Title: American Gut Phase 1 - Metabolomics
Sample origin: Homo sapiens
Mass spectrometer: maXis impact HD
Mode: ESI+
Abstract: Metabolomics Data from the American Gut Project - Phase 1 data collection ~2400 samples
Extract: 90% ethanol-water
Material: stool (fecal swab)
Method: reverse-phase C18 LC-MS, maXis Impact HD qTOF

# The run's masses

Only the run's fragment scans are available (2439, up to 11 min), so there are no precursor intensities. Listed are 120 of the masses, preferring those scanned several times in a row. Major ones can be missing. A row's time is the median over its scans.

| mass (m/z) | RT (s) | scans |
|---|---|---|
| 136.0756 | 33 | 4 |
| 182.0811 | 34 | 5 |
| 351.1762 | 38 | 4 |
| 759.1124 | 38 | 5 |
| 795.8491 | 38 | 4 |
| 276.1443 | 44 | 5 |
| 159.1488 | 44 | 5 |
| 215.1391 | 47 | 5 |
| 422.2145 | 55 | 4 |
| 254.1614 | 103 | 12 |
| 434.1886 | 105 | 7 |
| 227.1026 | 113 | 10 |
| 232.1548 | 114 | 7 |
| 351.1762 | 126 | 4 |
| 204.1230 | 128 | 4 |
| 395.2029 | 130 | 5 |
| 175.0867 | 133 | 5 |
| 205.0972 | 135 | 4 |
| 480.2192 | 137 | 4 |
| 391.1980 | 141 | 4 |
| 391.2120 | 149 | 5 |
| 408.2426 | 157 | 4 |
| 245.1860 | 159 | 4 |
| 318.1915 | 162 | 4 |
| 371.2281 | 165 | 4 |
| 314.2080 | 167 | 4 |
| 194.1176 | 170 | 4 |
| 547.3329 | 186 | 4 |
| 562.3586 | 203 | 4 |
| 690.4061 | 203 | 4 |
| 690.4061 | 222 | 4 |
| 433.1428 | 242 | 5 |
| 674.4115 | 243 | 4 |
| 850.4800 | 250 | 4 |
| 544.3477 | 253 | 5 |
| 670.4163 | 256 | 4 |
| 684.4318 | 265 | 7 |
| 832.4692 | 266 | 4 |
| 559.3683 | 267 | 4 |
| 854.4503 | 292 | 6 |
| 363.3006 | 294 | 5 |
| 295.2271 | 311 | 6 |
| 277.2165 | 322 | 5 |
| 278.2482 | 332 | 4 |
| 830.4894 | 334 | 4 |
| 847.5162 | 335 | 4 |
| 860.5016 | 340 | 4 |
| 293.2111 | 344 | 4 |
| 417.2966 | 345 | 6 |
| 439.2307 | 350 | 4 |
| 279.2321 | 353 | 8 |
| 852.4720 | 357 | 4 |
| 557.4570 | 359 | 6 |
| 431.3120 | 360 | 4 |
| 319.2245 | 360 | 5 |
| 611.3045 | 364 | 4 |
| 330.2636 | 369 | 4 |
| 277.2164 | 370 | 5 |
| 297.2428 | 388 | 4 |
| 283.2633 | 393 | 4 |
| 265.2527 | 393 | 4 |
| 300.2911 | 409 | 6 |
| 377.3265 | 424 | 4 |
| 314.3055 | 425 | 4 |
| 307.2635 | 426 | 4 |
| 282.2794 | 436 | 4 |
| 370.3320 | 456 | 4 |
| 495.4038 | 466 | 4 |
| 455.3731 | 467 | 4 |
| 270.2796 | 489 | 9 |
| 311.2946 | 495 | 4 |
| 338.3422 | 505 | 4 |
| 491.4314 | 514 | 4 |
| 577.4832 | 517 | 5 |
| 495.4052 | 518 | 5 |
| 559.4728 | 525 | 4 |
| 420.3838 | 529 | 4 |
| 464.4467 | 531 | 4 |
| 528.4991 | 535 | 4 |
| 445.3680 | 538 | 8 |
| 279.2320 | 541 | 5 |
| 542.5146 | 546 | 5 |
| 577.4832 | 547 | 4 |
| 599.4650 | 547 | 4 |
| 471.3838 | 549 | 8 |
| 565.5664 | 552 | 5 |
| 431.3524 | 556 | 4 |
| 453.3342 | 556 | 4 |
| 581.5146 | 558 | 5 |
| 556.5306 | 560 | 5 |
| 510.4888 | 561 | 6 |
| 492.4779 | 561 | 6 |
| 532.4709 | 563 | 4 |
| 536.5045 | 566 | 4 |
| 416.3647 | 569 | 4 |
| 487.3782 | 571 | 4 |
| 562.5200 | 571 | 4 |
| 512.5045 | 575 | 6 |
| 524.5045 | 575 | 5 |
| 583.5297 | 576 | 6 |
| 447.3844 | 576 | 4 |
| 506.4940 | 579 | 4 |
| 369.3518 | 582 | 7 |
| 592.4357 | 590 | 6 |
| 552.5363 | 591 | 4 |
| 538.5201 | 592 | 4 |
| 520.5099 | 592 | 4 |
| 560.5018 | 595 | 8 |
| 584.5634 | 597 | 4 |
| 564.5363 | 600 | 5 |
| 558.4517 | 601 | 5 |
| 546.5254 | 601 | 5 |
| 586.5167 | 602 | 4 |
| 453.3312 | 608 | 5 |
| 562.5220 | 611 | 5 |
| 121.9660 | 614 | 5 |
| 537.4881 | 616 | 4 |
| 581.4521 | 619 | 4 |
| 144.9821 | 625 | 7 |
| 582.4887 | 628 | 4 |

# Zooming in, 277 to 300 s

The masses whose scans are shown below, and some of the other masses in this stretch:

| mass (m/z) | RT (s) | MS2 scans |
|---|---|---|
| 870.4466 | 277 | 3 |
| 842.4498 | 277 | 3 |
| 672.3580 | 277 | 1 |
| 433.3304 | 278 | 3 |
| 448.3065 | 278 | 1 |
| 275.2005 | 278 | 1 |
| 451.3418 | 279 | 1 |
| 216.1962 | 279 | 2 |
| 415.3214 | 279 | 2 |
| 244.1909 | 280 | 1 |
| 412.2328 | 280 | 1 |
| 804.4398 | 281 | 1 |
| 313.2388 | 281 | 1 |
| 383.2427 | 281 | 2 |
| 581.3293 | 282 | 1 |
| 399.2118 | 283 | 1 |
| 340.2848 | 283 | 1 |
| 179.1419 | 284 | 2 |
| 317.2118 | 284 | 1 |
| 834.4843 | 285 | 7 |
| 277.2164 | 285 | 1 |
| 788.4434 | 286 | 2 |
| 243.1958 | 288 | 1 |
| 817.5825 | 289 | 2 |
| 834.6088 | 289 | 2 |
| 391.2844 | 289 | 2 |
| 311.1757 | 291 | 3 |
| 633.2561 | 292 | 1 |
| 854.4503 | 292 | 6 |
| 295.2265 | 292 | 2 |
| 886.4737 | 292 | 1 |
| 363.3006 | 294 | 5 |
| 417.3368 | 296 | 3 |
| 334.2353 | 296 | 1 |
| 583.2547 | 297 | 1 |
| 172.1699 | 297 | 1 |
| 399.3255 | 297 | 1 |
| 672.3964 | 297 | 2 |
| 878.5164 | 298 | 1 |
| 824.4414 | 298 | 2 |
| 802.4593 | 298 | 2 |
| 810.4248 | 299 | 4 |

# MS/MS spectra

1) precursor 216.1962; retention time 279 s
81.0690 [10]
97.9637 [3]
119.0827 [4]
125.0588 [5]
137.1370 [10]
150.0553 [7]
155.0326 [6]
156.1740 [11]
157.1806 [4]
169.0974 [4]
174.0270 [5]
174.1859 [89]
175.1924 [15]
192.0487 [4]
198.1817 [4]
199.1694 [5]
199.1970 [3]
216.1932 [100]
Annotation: Mass differences fit C2H2O to 174.1859, C2H4O2 to 156.1740. Small ions: 156.1740 C10H22N+. No confident formula. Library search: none.

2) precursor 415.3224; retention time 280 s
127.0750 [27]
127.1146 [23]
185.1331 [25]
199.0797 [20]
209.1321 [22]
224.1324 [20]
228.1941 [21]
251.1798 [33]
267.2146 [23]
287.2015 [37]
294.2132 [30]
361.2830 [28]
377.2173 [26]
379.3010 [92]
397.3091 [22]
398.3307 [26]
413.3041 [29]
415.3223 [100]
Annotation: Ion formula C27H43O3+; adduct and structure open. This scan alone may not settle the call.

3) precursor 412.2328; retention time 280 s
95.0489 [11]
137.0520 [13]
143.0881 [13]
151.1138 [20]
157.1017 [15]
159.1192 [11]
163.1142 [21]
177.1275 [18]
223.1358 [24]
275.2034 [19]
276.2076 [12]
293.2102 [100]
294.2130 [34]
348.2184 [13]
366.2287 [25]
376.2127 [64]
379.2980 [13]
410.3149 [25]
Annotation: Tentative composition C21H34NO7+.

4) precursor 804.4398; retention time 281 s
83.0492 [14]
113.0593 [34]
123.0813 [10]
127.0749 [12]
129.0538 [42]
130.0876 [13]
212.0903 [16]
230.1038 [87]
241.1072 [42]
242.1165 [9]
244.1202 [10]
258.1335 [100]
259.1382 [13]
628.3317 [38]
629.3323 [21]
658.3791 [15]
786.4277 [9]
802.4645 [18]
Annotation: Mass differences fit C6H10O4 to 658.3791. Small ions: 127.0749 C7H11O2+, 113.0593 C6H9O2+, 83.0492 C5H7O+. No confident formula. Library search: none.

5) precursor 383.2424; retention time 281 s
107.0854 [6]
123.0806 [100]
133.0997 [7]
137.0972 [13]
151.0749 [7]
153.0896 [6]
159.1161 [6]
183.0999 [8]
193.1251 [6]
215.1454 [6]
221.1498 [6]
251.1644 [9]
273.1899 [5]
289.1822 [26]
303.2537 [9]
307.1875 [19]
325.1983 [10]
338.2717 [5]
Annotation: Tentative composition C21H35O6+.
Peak assignments: m/z 251.1644 C15H23O3+ (C6H12O3 lost); m/z 159.1161 C12H15+; m/z 151.0749 C9H11O2+; m/z 123.0806 C8H11O+; m/z 107.0854 C8H11+

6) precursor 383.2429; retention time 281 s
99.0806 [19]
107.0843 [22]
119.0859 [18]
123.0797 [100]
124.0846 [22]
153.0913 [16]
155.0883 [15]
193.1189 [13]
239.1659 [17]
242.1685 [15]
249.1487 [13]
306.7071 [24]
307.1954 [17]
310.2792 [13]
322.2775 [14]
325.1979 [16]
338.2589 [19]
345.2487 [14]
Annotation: Tentative composition C21H35O6+.

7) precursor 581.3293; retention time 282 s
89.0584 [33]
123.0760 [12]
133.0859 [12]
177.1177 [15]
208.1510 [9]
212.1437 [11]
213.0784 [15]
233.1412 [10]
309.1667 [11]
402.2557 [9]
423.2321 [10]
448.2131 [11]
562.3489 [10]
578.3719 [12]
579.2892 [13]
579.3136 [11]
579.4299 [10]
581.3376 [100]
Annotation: Small ions: 133.0859 C6H13O3+. Possible markers: 133.0859 (polyethylene glycol unit). No confident formula. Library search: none.

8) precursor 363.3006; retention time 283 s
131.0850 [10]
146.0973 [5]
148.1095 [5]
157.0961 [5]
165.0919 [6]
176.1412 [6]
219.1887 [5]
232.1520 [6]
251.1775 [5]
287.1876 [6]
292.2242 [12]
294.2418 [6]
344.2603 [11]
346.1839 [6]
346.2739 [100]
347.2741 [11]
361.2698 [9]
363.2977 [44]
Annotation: Ion formula C22H39N2O2+; adduct and structure open.
Peak assignments: m/z 363.2977 C22H39N2O2+ (precursor); m/z 346.2739 C22H36NO2+ (NH3 lost); m/z 294.2418 C18H32NO2+ (C4H7N lost); m/z 157.0961 C7H13N2O2+; m/z 131.0850 C10H11+

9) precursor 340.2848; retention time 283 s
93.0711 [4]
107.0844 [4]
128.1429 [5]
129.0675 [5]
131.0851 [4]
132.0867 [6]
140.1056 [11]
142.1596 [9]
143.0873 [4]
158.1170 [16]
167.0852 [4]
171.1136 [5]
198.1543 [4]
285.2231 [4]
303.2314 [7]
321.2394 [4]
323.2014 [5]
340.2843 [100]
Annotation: Ion formula C20H38NO3+; adduct and structure open.

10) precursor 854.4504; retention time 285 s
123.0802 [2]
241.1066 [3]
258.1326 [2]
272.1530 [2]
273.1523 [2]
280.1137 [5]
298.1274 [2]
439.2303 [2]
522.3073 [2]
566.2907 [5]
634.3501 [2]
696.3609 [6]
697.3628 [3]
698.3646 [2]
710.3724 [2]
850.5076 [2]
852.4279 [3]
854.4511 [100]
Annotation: Small ions: 123.0802 C8H11O+. No confident formula. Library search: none.

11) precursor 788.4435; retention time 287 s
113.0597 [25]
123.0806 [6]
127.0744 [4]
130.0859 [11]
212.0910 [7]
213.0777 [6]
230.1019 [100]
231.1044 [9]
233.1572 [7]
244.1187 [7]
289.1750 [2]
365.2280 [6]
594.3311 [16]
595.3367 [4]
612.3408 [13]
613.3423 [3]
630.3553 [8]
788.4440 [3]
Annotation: Small ions: 130.0859 C6H12NO2+, 123.0806 C8H11O+, 113.0597 C6H9O2+. No confident formula. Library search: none.

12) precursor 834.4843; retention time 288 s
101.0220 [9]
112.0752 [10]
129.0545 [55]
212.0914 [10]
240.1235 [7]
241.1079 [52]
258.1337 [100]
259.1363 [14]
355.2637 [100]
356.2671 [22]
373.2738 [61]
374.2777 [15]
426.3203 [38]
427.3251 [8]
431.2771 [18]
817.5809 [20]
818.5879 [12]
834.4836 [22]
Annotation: Tentative composition C41H72NO16+.
Peak assignments: m/z 834.4836 C41H72NO16+ (precursor); m/z 431.2771 C26H39O5+; m/z 426.3203 C24H44NO5+; m/z 373.2738 C24H37O3+; m/z 355.2637 C24H35O2+; m/z 258.1337 C12H20NO5+; m/z 240.1235 C12H18NO4+; m/z 212.0914 C10H14NO4+; m/z 129.0545 C6H9O3+

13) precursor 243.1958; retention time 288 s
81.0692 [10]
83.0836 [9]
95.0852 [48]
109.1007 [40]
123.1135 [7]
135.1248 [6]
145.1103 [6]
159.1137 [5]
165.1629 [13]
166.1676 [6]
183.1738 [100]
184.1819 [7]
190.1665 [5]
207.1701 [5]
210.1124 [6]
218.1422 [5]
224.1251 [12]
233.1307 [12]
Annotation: Ion formula C14H27O3+; adduct and structure open. This ion alone may not settle the call.
Peak assignments: m/z 183.1738 C12H23O+ (C2H4O2 lost); m/z 165.1629 C12H21+ (C2H6O3 lost); m/z 109.1007 C8H13+ (C6H14O3 lost); m/z 95.0852 C7H11+ (C7H16O3 lost); m/z 81.0692 C6H9+ (C8H18O3 lost)

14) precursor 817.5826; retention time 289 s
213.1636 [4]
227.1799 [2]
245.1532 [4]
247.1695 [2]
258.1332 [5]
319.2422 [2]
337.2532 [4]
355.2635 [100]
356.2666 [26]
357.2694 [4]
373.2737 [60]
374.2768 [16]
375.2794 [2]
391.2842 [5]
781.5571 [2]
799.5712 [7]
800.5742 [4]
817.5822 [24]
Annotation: Ion formula C48H81O10+; adduct and structure open.
Peak assignments: m/z 817.5822 C48H81O10+ (precursor); m/z 799.5712 C48H79O9+ (H2O lost); m/z 391.2842 C24H39O4+; m/z 373.2737 C24H37O3+; m/z 355.2635 C24H35O2+; m/z 337.2532 C24H33O+; m/z 213.1636 C16H21+

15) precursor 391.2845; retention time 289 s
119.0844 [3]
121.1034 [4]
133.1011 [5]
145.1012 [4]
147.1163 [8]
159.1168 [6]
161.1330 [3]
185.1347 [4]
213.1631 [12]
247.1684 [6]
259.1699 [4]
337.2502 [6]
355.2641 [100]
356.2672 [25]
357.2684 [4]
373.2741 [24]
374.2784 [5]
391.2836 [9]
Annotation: Ion formula C24H39O4+; adduct and structure open.

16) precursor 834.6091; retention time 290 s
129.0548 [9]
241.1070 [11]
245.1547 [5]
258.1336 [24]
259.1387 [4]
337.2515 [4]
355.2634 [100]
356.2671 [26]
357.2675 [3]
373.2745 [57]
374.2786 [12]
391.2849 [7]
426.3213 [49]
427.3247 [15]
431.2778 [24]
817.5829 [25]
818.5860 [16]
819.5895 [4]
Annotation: Ion formula C48H84NO10+; adduct and structure open. Likely class: Steroids and steroid derivatives.
Peak assignments: m/z 818.5860 C48H82O10+•; m/z 817.5829 C48H81O10+ (NH3 lost); m/z 431.2778 C26H39O5+; m/z 426.3213 C24H44NO5+; m/z 391.2849 C24H39O4+; m/z 373.2745 C27H35N+•; m/z 355.2634 C24H35O2+; m/z 337.2515 C24H33O+; m/z 258.1336 C12H20NO5+; m/z 241.1070 C12H17O5+; m/z 129.0548 C6H9O3+

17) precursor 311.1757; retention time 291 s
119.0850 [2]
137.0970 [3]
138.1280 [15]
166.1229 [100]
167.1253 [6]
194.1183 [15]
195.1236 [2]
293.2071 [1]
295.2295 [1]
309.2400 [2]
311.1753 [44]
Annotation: Likely formula C19H22N2O2 ([M+H]+, ion C19H23N2O2+).
Peak assignments: m/z 311.1753 C19H23N2O2+ (precursor); m/z 166.1229 C10H16NO+ (C9H7NO lost); m/z 138.1280 C9H16N+ (C10H7NO2 lost)

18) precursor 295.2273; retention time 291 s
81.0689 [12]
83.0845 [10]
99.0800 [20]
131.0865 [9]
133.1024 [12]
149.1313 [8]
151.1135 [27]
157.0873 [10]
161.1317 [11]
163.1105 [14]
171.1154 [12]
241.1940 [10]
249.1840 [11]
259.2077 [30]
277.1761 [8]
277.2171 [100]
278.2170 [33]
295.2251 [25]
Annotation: Ion formula C18H31O3+; adduct and structure open.

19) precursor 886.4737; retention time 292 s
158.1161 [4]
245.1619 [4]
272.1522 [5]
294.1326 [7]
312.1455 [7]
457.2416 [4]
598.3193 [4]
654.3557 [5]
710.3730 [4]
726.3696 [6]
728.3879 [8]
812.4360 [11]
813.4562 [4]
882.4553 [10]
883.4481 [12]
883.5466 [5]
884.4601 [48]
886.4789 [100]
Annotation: No confident formula. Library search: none.

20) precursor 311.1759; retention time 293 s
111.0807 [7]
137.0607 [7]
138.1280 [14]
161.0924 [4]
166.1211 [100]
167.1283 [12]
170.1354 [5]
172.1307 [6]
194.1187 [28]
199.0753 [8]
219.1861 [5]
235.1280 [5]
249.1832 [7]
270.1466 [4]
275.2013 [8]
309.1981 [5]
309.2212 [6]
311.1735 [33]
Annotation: Ion formula C19H23N2O2+; adduct and structure open. This scan alone may not settle the call.

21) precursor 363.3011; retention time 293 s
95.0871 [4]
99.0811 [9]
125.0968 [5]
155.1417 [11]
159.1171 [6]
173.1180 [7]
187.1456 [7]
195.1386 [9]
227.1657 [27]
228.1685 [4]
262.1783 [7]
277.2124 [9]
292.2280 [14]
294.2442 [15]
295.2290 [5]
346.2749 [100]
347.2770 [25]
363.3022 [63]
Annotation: Mass differences fit NH3 to 346.2749. Small ions: 159.1171 C12H15+. No confident formula. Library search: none.

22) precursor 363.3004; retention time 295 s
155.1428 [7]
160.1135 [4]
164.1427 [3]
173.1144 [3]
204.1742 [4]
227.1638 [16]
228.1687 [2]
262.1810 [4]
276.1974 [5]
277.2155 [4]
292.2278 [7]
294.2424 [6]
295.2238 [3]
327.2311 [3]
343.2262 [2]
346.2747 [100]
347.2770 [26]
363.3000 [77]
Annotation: Tentative composition C22H39N2O2+.
Peak assignments: m/z 363.3000 C22H39N2O2+ (precursor); m/z 346.2747 C22H36NO2+ (NH3 lost); m/z 294.2424 C18H32NO2+ (C4H7N lost); m/z 277.2155 C18H29O2+ (C4H10N2 lost); m/z 155.1428 C10H19O+

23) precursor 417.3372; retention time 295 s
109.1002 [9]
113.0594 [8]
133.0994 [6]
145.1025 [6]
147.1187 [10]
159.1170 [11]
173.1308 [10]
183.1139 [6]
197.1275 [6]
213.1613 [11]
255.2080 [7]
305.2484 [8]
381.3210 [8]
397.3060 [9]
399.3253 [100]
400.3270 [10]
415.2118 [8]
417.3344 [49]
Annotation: Likely formula C27H44O3 ([M+H]+, ion C27H45O3+).
Peak assignments: m/z 417.3344 C27H45O3+ (precursor); m/z 399.3253 C27H43O2+ (H2O lost); m/z 159.1170 C12H15+; m/z 113.0594 C6H9O2+; m/z 109.1002 C8H13+

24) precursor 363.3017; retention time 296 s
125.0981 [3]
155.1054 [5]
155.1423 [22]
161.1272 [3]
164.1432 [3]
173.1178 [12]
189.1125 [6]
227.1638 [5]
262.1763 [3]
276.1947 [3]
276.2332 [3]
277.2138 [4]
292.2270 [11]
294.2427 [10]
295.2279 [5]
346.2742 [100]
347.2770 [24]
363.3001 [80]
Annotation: Tentative composition C22H39N2O2+.
Peak assignments: m/z 363.3001 C22H39N2O2+ (precursor); m/z 346.2742 C22H36NO2+ (NH3 lost); m/z 294.2427 C18H32NO2+ (C4H7N lost); m/z 292.2270 C18H30NO2+ (C4H9N lost); m/z 155.1423 C10H19O+; m/z 155.1054 C9H15O2+

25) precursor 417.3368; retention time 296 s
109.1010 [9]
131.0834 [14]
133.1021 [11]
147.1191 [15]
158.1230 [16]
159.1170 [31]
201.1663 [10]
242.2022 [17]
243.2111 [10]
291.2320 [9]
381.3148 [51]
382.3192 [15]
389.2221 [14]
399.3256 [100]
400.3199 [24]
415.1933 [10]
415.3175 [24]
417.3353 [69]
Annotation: Ion formula C27H45O3+; adduct and structure open.
Peak assignments: m/z 417.3353 C27H45O3+ (precursor); m/z 399.3256 C27H43O2+ (H2O lost); m/z 381.3148 C27H41O+ (2 H2O lost); m/z 291.2320 C19H31O2+ (C8H14O lost); m/z 243.2111 C18H27+ (C9H18O3 lost); m/z 242.2022 C18H26+•; m/z 159.1170 C12H15+; m/z 109.1010 C8H13+
Ranked candidates: 25% Calcitriol, C=C1C(=CC=C2CCCC3(C)C2CCC3C(C)CCCC(C)(C)O)CC(O)CC1O as [M+H]+; 16% Secalciferol, C=C1CCC(O)CC1=CC=C1CCCC2(C)C1CCC2C(C)CCC(O)C(C)(C)O as [M+H]+; 9% Tacalcitol, C=C1C(=CC=C2CCCC3(C)C2CCC3C(C)CCC(O)C(C)C)CC(O)CC1O as [M+H]+; 3% 5beta-Bufol, CC(CCCC(C)(O)CO)C1CCC2C3C(O)CC4CC(O)CCC4(C)C3CC(O)C12C as [M+H-2H2O]+; 47% none of these

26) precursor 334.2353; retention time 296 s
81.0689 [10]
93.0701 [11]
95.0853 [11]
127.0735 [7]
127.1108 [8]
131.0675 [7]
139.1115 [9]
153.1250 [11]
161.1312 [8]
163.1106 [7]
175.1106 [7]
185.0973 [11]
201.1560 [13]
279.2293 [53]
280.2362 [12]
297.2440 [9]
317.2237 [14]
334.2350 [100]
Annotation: Small ions: 139.1115 C9H15O+, 95.0853 C7H11+, 93.0701 C7H9+. No confident formula. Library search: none.

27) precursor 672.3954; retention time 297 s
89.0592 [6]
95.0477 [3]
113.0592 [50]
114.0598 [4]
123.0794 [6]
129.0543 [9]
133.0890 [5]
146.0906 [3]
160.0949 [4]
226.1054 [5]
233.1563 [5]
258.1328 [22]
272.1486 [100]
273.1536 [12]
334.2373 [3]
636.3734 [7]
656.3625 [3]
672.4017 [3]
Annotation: Tentative composition C34H58NO12+.
Peak assignments: m/z 672.4017 C34H58NO12+ (precursor); m/z 636.3734 C34H54NO10+ (2 H2O lost); m/z 272.1486 C13H22NO5+; m/z 258.1328 C12H20NO5+; m/z 129.0543 C6H9O3+; m/z 123.0794 C8H11O+; m/z 113.0592 C6H9O2+; m/z 89.0592 C4H9O2+

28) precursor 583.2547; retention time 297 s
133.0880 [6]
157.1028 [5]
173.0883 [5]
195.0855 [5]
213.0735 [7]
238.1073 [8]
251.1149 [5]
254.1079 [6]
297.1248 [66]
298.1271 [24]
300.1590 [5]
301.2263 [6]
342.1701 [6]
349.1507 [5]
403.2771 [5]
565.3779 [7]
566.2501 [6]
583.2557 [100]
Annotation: Tentative composition C33H35N4O6+.
Peak assignments: m/z 583.2557 C33H35N4O6+ (precursor); m/z 349.1507 C16H21N4O5+; m/z 342.1701 C20H24NO4+; m/z 300.1590 C18H22NO3+; m/z 297.1248 C20H15N3+•; m/z 238.1073 C12H16NO4+; m/z 213.0735 C8H11N3O4+•; m/z 195.0855 C7H15O6+

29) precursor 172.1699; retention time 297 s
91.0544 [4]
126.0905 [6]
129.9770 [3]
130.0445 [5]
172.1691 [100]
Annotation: Tentative composition C10H22NO+.

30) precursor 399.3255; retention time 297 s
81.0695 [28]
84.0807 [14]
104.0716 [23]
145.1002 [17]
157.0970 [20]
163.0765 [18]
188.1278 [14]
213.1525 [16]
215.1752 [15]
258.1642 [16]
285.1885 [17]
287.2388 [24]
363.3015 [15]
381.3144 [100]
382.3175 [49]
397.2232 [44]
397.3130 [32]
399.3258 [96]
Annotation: Mass differences fit H2O to 381.3144. Small ions: 157.0970 C7H13N2O2+, 145.1002 C11H13+, 84.0807 C5H10N+, 81.0695 C6H9+. No confident formula. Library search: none.

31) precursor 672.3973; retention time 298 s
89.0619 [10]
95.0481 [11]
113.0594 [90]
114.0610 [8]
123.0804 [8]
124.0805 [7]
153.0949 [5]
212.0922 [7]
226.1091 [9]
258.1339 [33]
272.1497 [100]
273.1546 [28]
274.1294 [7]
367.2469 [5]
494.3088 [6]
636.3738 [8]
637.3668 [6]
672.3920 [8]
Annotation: Small ions: 123.0804 C8H11O+, 113.0594 C6H9O2+. No confident formula. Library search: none.

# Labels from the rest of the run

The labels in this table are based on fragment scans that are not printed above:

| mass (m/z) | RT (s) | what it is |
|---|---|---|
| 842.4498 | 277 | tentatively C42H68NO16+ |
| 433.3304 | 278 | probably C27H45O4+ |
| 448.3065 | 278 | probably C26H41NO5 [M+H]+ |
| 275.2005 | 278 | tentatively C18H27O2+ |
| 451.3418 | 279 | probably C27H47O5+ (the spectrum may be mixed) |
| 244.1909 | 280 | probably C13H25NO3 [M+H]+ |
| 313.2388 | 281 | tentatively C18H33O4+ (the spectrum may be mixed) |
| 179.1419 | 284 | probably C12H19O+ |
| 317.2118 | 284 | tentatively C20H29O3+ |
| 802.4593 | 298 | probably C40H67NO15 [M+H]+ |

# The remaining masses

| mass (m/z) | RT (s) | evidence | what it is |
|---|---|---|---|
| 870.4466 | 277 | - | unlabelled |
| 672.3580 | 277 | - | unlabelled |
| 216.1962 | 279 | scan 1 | unlabelled |
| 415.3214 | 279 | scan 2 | probably C27H43O3+ |
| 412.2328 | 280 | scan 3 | tentatively C21H34NO7+ |
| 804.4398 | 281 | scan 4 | unlabelled |
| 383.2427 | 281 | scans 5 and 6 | tentatively C21H35O6+ |
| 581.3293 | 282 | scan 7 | unlabelled |
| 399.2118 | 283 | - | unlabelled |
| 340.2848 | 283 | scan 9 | probably C20H38NO3+ |
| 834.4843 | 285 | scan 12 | tentatively C41H72NO16+ |
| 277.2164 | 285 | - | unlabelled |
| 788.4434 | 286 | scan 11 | unlabelled |
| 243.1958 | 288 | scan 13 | probably C14H27O3+ |
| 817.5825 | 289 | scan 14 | C48H81O10+ |
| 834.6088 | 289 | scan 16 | C48H84NO10+ |
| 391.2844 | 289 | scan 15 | probably C24H39O4+ |
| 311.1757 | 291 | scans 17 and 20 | probably C19H22N2O2 [M+H]+ |
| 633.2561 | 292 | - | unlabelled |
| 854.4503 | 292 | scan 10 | unlabelled |
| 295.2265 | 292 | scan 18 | probably C18H31O3+ |
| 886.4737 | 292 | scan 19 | unlabelled |
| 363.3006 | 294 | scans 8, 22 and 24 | C22H39N2O2+ |
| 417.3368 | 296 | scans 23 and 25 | probably C27H44O3 [M+H]+ |
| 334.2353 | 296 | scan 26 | unlabelled |
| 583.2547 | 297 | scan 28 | tentatively C33H35N4O6+ |
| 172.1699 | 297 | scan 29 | tentatively C10H22NO+ |
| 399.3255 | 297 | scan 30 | unlabelled |
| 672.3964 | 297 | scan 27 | tentatively C34H58NO12+ |
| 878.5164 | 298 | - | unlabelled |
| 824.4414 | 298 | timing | probably [M+Na]+ of the molecule that gives 802.4593 (C40H67NO15) |
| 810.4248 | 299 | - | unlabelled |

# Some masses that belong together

- At 298 s, 2 masses probably come from one molecule, C40H67NO15: 802.4593 [M+H]+ and 824.4414 [M+Na]+.